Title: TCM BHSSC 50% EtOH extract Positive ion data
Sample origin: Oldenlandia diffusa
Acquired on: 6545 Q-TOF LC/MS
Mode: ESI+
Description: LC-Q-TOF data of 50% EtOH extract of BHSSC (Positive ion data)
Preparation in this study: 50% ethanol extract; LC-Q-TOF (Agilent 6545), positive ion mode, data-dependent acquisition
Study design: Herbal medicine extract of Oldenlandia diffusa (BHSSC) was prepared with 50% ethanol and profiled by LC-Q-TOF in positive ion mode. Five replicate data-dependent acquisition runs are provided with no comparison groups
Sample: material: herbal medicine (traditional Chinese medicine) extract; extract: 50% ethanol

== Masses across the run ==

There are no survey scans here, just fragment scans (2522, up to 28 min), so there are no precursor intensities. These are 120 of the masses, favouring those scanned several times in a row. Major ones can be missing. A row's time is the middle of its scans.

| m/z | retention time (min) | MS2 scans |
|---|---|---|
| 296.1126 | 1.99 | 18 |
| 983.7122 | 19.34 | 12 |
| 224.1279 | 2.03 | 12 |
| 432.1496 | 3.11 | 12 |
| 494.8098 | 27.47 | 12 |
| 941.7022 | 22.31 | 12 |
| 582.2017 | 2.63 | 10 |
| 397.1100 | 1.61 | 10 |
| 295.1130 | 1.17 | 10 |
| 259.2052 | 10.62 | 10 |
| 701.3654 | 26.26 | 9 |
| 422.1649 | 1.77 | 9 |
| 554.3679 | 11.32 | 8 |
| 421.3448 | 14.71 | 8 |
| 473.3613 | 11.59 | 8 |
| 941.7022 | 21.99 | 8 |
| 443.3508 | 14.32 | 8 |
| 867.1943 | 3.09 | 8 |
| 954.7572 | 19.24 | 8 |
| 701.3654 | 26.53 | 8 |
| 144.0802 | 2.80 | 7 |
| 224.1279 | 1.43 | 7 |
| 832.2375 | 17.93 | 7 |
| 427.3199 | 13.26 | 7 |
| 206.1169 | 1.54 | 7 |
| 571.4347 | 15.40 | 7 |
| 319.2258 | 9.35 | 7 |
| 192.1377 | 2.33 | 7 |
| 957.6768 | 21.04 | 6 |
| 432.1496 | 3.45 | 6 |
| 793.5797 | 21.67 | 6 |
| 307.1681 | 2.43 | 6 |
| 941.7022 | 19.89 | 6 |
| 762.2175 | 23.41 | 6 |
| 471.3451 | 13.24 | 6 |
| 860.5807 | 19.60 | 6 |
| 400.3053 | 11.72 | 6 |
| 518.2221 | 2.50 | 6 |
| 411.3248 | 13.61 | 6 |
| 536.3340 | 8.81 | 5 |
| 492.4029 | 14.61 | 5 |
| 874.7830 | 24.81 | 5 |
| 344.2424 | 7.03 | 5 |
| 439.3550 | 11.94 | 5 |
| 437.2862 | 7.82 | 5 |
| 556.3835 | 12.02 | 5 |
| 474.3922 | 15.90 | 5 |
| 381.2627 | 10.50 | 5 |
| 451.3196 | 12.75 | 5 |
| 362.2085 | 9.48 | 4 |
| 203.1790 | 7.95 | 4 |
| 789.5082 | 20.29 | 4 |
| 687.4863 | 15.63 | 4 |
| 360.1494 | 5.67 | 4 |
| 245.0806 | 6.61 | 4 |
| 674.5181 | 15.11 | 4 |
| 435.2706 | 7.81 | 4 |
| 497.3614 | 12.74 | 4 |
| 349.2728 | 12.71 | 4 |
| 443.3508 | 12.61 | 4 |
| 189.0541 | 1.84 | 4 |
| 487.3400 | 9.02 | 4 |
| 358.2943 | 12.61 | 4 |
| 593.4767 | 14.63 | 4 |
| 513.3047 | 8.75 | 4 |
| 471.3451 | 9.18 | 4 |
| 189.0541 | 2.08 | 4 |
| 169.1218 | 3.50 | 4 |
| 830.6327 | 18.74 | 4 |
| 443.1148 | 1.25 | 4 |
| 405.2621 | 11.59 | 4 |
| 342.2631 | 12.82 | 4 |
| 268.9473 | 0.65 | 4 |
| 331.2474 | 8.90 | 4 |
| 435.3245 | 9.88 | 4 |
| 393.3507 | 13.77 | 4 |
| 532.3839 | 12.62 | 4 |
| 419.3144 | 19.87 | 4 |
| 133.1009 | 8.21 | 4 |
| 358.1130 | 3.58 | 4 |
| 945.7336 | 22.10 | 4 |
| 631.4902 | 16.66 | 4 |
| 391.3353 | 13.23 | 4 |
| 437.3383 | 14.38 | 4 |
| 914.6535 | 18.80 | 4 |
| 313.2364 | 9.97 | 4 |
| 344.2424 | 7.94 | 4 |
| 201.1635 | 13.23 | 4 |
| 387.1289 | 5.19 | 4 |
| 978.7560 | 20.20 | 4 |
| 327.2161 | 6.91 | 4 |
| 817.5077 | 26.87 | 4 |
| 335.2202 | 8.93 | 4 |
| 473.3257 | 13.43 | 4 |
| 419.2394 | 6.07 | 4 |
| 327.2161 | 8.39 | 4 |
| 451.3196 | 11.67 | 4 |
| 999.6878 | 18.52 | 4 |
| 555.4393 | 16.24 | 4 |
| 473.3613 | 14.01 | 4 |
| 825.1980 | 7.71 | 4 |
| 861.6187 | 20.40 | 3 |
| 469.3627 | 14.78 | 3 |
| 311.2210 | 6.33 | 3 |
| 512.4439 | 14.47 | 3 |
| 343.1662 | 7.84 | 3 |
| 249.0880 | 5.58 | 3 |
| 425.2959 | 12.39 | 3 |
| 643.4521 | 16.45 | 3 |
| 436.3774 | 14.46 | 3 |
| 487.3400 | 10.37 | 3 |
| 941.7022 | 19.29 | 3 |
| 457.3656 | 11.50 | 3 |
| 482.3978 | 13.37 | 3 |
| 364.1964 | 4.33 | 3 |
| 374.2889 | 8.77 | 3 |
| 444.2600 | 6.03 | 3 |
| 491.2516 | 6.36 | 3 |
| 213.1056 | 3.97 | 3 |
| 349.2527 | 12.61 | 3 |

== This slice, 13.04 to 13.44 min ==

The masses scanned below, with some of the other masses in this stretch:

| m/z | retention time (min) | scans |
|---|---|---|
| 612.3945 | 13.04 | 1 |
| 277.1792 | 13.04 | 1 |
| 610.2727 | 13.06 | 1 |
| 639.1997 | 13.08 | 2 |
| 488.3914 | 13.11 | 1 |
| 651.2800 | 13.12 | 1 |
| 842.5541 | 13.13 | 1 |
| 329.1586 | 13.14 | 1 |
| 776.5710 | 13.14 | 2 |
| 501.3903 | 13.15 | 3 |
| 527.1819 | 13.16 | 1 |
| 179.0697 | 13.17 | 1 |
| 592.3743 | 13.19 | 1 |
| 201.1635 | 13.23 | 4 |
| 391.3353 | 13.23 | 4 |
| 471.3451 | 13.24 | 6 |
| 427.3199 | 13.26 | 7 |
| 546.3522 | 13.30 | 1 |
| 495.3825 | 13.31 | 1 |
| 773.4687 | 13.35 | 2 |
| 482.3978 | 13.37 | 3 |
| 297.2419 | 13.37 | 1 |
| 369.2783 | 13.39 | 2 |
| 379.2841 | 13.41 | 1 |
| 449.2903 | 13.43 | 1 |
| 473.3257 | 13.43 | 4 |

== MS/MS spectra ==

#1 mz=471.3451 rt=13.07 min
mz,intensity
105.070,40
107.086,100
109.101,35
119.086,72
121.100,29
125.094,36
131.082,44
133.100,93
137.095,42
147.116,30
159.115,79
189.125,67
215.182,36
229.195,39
Likely formula C30H46O4 ([M+H]+, ion C30H47O4+). Confidence 0.71.
Peak formulas, by exact mass:
  105.070 = C8H9+
  107.086 = C8H11+
  109.101 = C8H13+
  119.086 = C9H11+
  137.095 = C9H13O+
  147.116 = C11H15+
  189.125 = C13H17O+
  229.195 = C17H25+

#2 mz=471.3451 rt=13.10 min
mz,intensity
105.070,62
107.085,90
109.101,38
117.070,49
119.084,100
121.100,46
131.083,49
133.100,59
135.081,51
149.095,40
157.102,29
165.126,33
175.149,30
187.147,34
Tentatively enoxolone, CC1(C(=O)O)CCC2(C)CCC3(C)C(=CC(=O)C4C5(C)CCC(O)C(C)(C)C5CCC43C)C2C1 (C30H46O4, [M+H]+). Confidence 0.53.
Peak formulas, by exact mass:
  105.070 = C8H9+
  107.085 = C8H11+
  109.101 = C8H13+
  117.070 = C9H9+
  119.084 = C9H11+
  135.081 = C9H11O+
  149.095 = C10H13O+
  157.102 = C12H13+
  165.126 = C11H17O+
  175.149 = C13H19+
  187.147 = C14H19+
Ranked candidates for C30H46O4 [M+H]+:
  53% enoxolone, CC1(C(=O)O)CCC2(C)CCC3(C)C(=CC(=O)C4C5(C)CCC(O)C(C)(C)C5CCC43C)C2C1
  6% COC(=O)C1CCC2(C)CCC3(C)C(=CC(=O)C4C5(C)CCC(O)C(C)(C)C5CCC43C)C2C1
  5% Orbifomitellic acid, CC(C)=CCCC(C)C1CCC2(C)C3=C(CCC12C)C1(C)CCC(O)C(C)(C(=O)O)C1CC3=O (in silico)
  5% CC1(C(=O)O)CCC2(C)CCC3(C)C(C(=O)C=C4C5(C)CCC(O)C(C)(C)C5CCC43C)C2C1
  4% CC1(C(=O)O)CCC2(C)CCC3(C)C(=CC(=O)C4C5(C)C(O)CCC(C)(C)C5CCC43C)C2C1
  27% other

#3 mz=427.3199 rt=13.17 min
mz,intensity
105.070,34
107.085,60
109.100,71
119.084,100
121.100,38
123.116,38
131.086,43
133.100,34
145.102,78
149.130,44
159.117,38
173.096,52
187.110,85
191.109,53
Small ions: 159.117 C12H15+, 145.102 C11H13+, 131.086 C10H11+, 123.116 C9H15+, 105.070 C8H9+. Formula: undetermined. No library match.

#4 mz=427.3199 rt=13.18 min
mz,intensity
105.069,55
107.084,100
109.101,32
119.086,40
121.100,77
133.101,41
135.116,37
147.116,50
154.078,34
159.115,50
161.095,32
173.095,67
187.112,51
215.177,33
Level 3: related to the [M+H]+ ion of Orbifomitellic acid, CC(C)=CCCC(C)C1CCC2(C)C3=C(CCC12C)C1(C)CCC(O)C(C)(C(=O)O)C1CC3=O, with -C2H4O (-44.0262 Da). So [M+H]+ of C28H42O3. Treat the relationship as a lead only.
Peak formulas, by exact mass:
  105.069 = C8H9+
  107.084 = C8H11+
  109.101 = C8H13+
  119.086 = C9H11+
  135.116 = C10H15+
  147.116 = C11H15+
  159.115 = C12H15+
  161.095 = C11H13O+
  173.095 = C12H13O+
  187.112 = C13H15O+

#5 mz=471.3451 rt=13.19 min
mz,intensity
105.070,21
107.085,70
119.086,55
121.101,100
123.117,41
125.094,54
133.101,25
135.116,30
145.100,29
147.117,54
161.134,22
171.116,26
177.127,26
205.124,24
Likely formula C30H46O4 ([M+H]+, ion C30H47O4+). Confidence 0.77.
Peak formulas, by exact mass:
  105.070 = C8H9+
  107.085 = C8H11+
  119.086 = C9H11+
  123.117 = C9H15+
  135.116 = C10H15+
  145.100 = C11H13+
  147.117 = C11H15+
  171.116 = C13H15+
  177.127 = C12H17O+

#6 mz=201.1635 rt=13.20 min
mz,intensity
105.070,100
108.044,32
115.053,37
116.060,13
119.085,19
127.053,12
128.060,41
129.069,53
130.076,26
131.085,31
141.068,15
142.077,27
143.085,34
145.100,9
The ion is C15H21+. May be an in-source fragment. Confidence 1.00.
Peak formulas, by exact mass:
  105.070 = C8H9+
  115.053 = C9H7+
  119.085 = C9H11+
  129.069 = C10H9+
  131.085 = C10H11+
  143.085 = C11H11+
  145.100 = C11H13+

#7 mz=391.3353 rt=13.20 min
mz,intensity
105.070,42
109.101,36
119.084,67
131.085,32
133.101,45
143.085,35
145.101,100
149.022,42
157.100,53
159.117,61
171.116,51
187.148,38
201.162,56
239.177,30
Tentative formulas, best first: C29H43+ 0.76. Under C29H43+: fragment formulas: 239.177 C18H23+, 201.162 C15H21+, 187.148 C14H19+, 171.116 C13H15+, 159.117 C12H15+, 157.100 C12H13+, 145.101 C11H13+, 143.085 C11H11+, 131.085 C10H11+, 119.084 C9H11+, 109.101 C8H13+, 105.070 C8H9+. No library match.

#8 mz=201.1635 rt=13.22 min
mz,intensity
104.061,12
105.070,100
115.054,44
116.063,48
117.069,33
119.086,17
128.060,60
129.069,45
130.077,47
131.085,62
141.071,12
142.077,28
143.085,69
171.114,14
The ion is C15H21+. May be an in-source fragment. Confidence 1.00.
Peak formulas, by exact mass:
  105.070 = C8H9+
  115.054 = C9H7+
  117.069 = C9H9+
  119.086 = C9H11+
  129.069 = C10H9+
  131.085 = C10H11+
  143.085 = C11H11+

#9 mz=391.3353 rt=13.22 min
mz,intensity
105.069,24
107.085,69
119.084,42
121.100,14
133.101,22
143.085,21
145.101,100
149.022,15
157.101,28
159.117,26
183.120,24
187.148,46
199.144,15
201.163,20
Tentative composition C29H43+. Another ion of the same compound would help confirm this. Confidence 0.67.
Peak formulas, by exact mass:
  105.069 = C8H9+
  107.085 = C8H11+
  119.084 = C9H11+
  143.085 = C11H11+
  145.101 = C11H13+
  157.101 = C12H13+
  159.117 = C12H15+
  187.148 = C14H19+
  201.163 = C15H21+

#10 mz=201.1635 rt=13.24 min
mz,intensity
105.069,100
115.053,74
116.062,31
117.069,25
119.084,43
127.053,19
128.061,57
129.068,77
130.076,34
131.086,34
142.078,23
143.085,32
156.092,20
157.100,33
The ion is C15H21+. May be an in-source fragment. Confidence 1.00.
Peak formulas, by exact mass:
  105.069 = C8H9+
  115.053 = C9H7+
  117.069 = C9H9+
  119.084 = C9H11+
  129.068 = C10H9+
  131.086 = C10H11+
  143.085 = C11H11+
  157.100 = C12H13+

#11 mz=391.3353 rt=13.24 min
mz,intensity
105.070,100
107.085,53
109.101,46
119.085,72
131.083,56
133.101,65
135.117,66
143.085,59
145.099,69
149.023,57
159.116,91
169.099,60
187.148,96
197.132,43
Tentative composition C29H43+. Another ion of the same compound would help confirm this. Confidence 0.75.
Peak formulas, by exact mass:
  105.070 = C8H9+
  107.085 = C8H11+
  109.101 = C8H13+
  119.085 = C9H11+
  135.117 = C10H15+
  143.085 = C11H11+
  145.099 = C11H13+
  159.116 = C12H15+
  187.148 = C14H19+
  197.132 = C15H17+

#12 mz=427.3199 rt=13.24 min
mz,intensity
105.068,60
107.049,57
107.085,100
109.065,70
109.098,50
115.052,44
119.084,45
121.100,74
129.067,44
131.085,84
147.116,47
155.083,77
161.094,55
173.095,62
Small ions: 131.085 C10H11+. Tentative formulas, best first: C26H44NaO3+ 0.18. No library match.

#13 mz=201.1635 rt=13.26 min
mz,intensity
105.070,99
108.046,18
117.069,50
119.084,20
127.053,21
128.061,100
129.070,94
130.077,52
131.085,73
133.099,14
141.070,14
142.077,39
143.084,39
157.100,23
The ion is C15H21+. May be an in-source fragment. Confidence 1.00.
Peak formulas, by exact mass:
  105.070 = C8H9+
  117.069 = C9H9+
  119.084 = C9H11+
  129.070 = C10H9+
  131.085 = C10H11+
  143.084 = C11H11+
  157.100 = C12H13+

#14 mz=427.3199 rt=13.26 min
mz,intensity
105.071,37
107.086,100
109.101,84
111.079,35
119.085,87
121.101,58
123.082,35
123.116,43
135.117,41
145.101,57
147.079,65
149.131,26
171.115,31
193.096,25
Small ions: 145.101 C11H13+, 135.117 C10H15+, 123.116 C9H15+, 109.101 C8H13+, 107.086 C8H11+. Formula: undetermined. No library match.

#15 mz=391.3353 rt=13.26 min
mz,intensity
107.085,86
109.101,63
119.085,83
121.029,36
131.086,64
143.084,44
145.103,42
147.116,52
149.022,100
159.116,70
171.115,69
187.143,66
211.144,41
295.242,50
Tentative composition C29H43+. Another ion of the same compound would help confirm this. Confidence 0.66.
Peak formulas, by exact mass:
  107.085 = C8H11+
  109.101 = C8H13+
  119.085 = C9H11+
  131.086 = C10H11+
  143.084 = C11H11+
  147.116 = C11H15+
  159.116 = C12H15+
  171.115 = C13H15+
  295.242 = C22H31+

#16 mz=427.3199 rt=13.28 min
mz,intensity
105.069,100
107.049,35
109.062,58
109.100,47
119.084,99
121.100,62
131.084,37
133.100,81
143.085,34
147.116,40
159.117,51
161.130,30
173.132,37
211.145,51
Tentative composition C28H43O3+. Confidence 0.53.
Peak formulas, by exact mass:
  105.069 = C8H9+
  107.049 = C7H7O+
  109.100 = C8H13+
  119.084 = C9H11+
  131.084 = C10H11+
  143.085 = C11H11+
  147.116 = C11H15+
  159.117 = C12H15+
  173.132 = C13H17+

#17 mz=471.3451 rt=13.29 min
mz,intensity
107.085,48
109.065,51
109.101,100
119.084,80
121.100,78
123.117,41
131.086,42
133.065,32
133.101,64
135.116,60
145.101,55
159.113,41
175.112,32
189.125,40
The ion is C30H47O4+. Confidence 0.93.
Peak formulas, by exact mass:
  107.085 = C8H11+
  109.065 = C7H9O+
  109.101 = C8H13+
  119.084 = C9H11+
  123.117 = C9H15+
  131.086 = C10H11+
  133.065 = C9H9O+
  135.116 = C10H15+
  145.101 = C11H13+
  175.112 = C12H15O+
Ranked candidates for C30H46O4 [M+H]+:
  6% 11-Keto-beta-boswellic acid, CC1CCC2(C)CCC3(C)C(=CC(=O)C4C5(C)CCC(O)C(C)(C(=O)O)C5CCC43C)C2C1C
  5% Orbifomitellic acid, CC(C)=CCCC(C)C1CCC2(C)C3=C(CCC12C)C1(C)CCC(O)C(C)(C(=O)O)C1CC3=O (in silico)
  3% CCC(C=CC1OC(=O)C=CC1C)=CC(C)CC=CC(C)=CC(C)C(=O)C(C)C(O)C(C)CC
  86% other

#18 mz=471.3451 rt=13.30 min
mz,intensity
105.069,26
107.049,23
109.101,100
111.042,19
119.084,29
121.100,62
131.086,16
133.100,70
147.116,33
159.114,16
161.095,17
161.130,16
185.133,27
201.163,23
The ion is C30H47O4+. Confidence 0.99.
Peak formulas, by exact mass:
  105.069 = C8H9+
  107.049 = C7H7O+
  109.101 = C8H13+
  119.084 = C9H11+
  131.086 = C10H11+
  147.116 = C11H15+
  161.095 = C11H13O+
  185.133 = C14H17+
  201.163 = C15H21+

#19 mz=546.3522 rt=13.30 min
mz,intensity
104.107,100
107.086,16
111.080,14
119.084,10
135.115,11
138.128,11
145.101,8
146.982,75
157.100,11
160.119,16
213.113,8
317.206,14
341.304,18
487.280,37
Likely formula C26H54NO7P ([M+Na]+, ion C26H54NNaO7P+). Confidence 0.85. Likely class: Glycerophospholipids.
Peak formulas, by exact mass:
  104.107 = C5H14NO+
  107.086 = C8H11+
  111.080 = C7H11O+
  119.084 = C9H11+
  138.128 = C9H16N+
  145.101 = C11H13+
  146.982 = C2H5NaO4P+
  157.100 = C12H13+
  213.113 = C11H17O4+
  341.304 = C21H41O3+
  487.280 = C23H45NaO7P+

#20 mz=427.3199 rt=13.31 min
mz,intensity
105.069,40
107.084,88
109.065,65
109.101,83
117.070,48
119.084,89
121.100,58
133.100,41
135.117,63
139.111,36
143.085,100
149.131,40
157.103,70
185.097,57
Tentative composition C28H43O3+. Confidence 0.57.
Peak formulas, by exact mass:
  105.069 = C8H9+
  107.084 = C8H11+
  109.065 = C7H9O+
  109.101 = C8H13+
  117.070 = C9H9+
  119.084 = C9H11+
  135.117 = C10H15+
  139.111 = C9H15O+
  143.085 = C11H11+
  149.131 = C11H17+

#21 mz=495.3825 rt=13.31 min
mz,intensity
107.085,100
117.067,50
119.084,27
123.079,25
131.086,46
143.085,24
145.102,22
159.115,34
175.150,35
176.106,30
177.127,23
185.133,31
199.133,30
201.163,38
Small ions: 131.086 C10H11+, 107.085 C8H11+. Formula: undetermined. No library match.

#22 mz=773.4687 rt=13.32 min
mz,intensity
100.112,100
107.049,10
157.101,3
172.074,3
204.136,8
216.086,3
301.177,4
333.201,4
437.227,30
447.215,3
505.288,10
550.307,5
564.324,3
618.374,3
Tentative composition C41H65N4O10+. Confidence 0.59.
Peak formulas, by exact mass:
  100.112 = C6H14N+
  107.049 = C7H7O+
  333.201 = C15H29N2O6+
  550.307 = C28H44N3O8+
Ranked candidates for C41H64N4O10 [M+H]+:
  10% Cymodepsipeptide, CC(C)=CCOc1ccc(CC2NC(=O)C(CC(C)C)OC(=O)C(C(C)C)OC(=O)C(CO)NC(=O)C(CC(C)C)NC(=O)C(CC(C)C)N(C)C2=O)cc1
  90% other

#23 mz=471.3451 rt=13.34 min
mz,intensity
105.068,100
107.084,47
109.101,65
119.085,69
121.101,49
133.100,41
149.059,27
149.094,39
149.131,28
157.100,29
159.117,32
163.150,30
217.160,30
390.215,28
Likely formula C30H46O4 ([M+H]+, ion C30H47O4+). Confidence 0.83.
Peak formulas, by exact mass:
  105.068 = C8H9+
  107.084 = C8H11+
  109.101 = C8H13+
  119.085 = C9H11+
  149.059 = C9H9O2+
  149.094 = C10H13O+
  149.131 = C11H17+
  157.100 = C12H13+
  159.117 = C12H15+
Ranked candidates for C30H46O4 [M+H]+:
  10% enoxolone, CC1(C(=O)O)CCC2(C)CCC3(C)C(=CC(=O)C4C5(C)CCC(O)C(C)(C)C5CCC43C)C2C1
  8% Orbifomitellic acid, CC(C)=CCCC(C)C1CCC2(C)C3=C(CCC12C)C1(C)CCC(O)C(C)(C(=O)O)C1CC3=O (in silico)
  82% other

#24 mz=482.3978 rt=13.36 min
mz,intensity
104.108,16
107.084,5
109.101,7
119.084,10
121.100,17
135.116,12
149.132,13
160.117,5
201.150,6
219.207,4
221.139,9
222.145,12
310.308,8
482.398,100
Tentative composition C32H52NO2+. Another ion of the same compound would help confirm this. Confidence 0.61.
Peak formulas, by exact mass:
  104.108 = C5H14NO+
  107.084 = C8H11+
  109.101 = C8H13+
  119.084 = C9H11+
  135.116 = C10H15+
  149.132 = C11H17+
  310.308 = C20H40NO+
  482.398 = precursor

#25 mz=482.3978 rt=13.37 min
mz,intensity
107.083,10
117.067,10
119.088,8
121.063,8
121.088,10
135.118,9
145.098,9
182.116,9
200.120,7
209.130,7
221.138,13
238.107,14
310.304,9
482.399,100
Small ions: 135.118 C10H15+. Formula: undetermined. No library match.

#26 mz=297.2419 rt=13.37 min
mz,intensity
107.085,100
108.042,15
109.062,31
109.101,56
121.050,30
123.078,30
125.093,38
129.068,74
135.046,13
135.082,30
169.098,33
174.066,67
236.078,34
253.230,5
Tentative composition C18H33O3+. Some main peaks are unassigned, so the spectrum may be mixed.

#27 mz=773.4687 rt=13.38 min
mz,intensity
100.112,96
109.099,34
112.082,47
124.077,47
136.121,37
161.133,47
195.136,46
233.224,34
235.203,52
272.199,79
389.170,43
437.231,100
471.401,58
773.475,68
Small ions: 161.133 C12H17+, 100.112 C6H14N+. Formula: undetermined. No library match.

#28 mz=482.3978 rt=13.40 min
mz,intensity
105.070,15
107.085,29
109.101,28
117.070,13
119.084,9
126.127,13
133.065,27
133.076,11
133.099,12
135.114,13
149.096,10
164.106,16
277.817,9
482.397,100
Small ions: 126.127 C8H16N+, 117.070 C9H9+, 109.101 C8H13+, 107.085 C8H11+, 105.070 C8H9+. Formula: undetermined. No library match.

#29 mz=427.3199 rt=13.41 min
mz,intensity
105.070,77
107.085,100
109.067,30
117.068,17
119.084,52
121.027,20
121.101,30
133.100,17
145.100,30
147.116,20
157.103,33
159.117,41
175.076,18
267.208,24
Tentative composition C28H43O3+. Another ion of the same compound would help confirm this. Confidence 0.52.
Peak formulas, by exact mass:
  105.070 = C8H9+
  107.085 = C8H11+
  119.084 = C9H11+
  121.027 = C7H5O2+
  145.100 = C11H13+
  147.116 = C11H15+
  159.117 = C12H15+
  175.076 = C11H11O2+
  267.208 = C20H27+

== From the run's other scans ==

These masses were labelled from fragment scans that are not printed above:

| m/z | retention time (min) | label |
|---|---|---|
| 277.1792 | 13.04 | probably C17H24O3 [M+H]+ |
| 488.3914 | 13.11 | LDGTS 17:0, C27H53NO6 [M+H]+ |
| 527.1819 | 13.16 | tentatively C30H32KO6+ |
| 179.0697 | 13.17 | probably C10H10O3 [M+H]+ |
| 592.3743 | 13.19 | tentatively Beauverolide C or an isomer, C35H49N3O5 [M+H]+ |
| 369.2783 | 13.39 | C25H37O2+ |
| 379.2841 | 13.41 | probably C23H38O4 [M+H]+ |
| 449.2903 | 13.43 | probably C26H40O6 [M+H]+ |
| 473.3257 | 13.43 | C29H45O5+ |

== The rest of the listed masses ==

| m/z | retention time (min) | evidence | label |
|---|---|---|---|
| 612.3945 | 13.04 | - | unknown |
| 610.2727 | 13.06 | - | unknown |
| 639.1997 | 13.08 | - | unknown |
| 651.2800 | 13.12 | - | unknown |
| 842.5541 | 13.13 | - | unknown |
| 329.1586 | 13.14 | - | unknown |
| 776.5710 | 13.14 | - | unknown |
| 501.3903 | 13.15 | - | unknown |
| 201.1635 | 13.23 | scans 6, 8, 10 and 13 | C15H21+ |
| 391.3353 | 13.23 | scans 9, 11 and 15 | tentatively C29H43+ |
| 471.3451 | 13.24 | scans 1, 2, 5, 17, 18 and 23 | tentatively enoxolone, C30H46O4 [M+H]+ |
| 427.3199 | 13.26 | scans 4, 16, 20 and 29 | probably C28H42O3 [M+H]+ |
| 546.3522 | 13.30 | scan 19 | probably C26H54NO7P [M+Na]+ |
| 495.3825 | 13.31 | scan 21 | unknown |
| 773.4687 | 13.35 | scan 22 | tentatively C41H65N4O10+ |
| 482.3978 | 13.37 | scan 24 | tentatively C32H52NO2+ |
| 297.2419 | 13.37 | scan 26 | tentatively C18H33O3+ (the spectrum may be mixed) |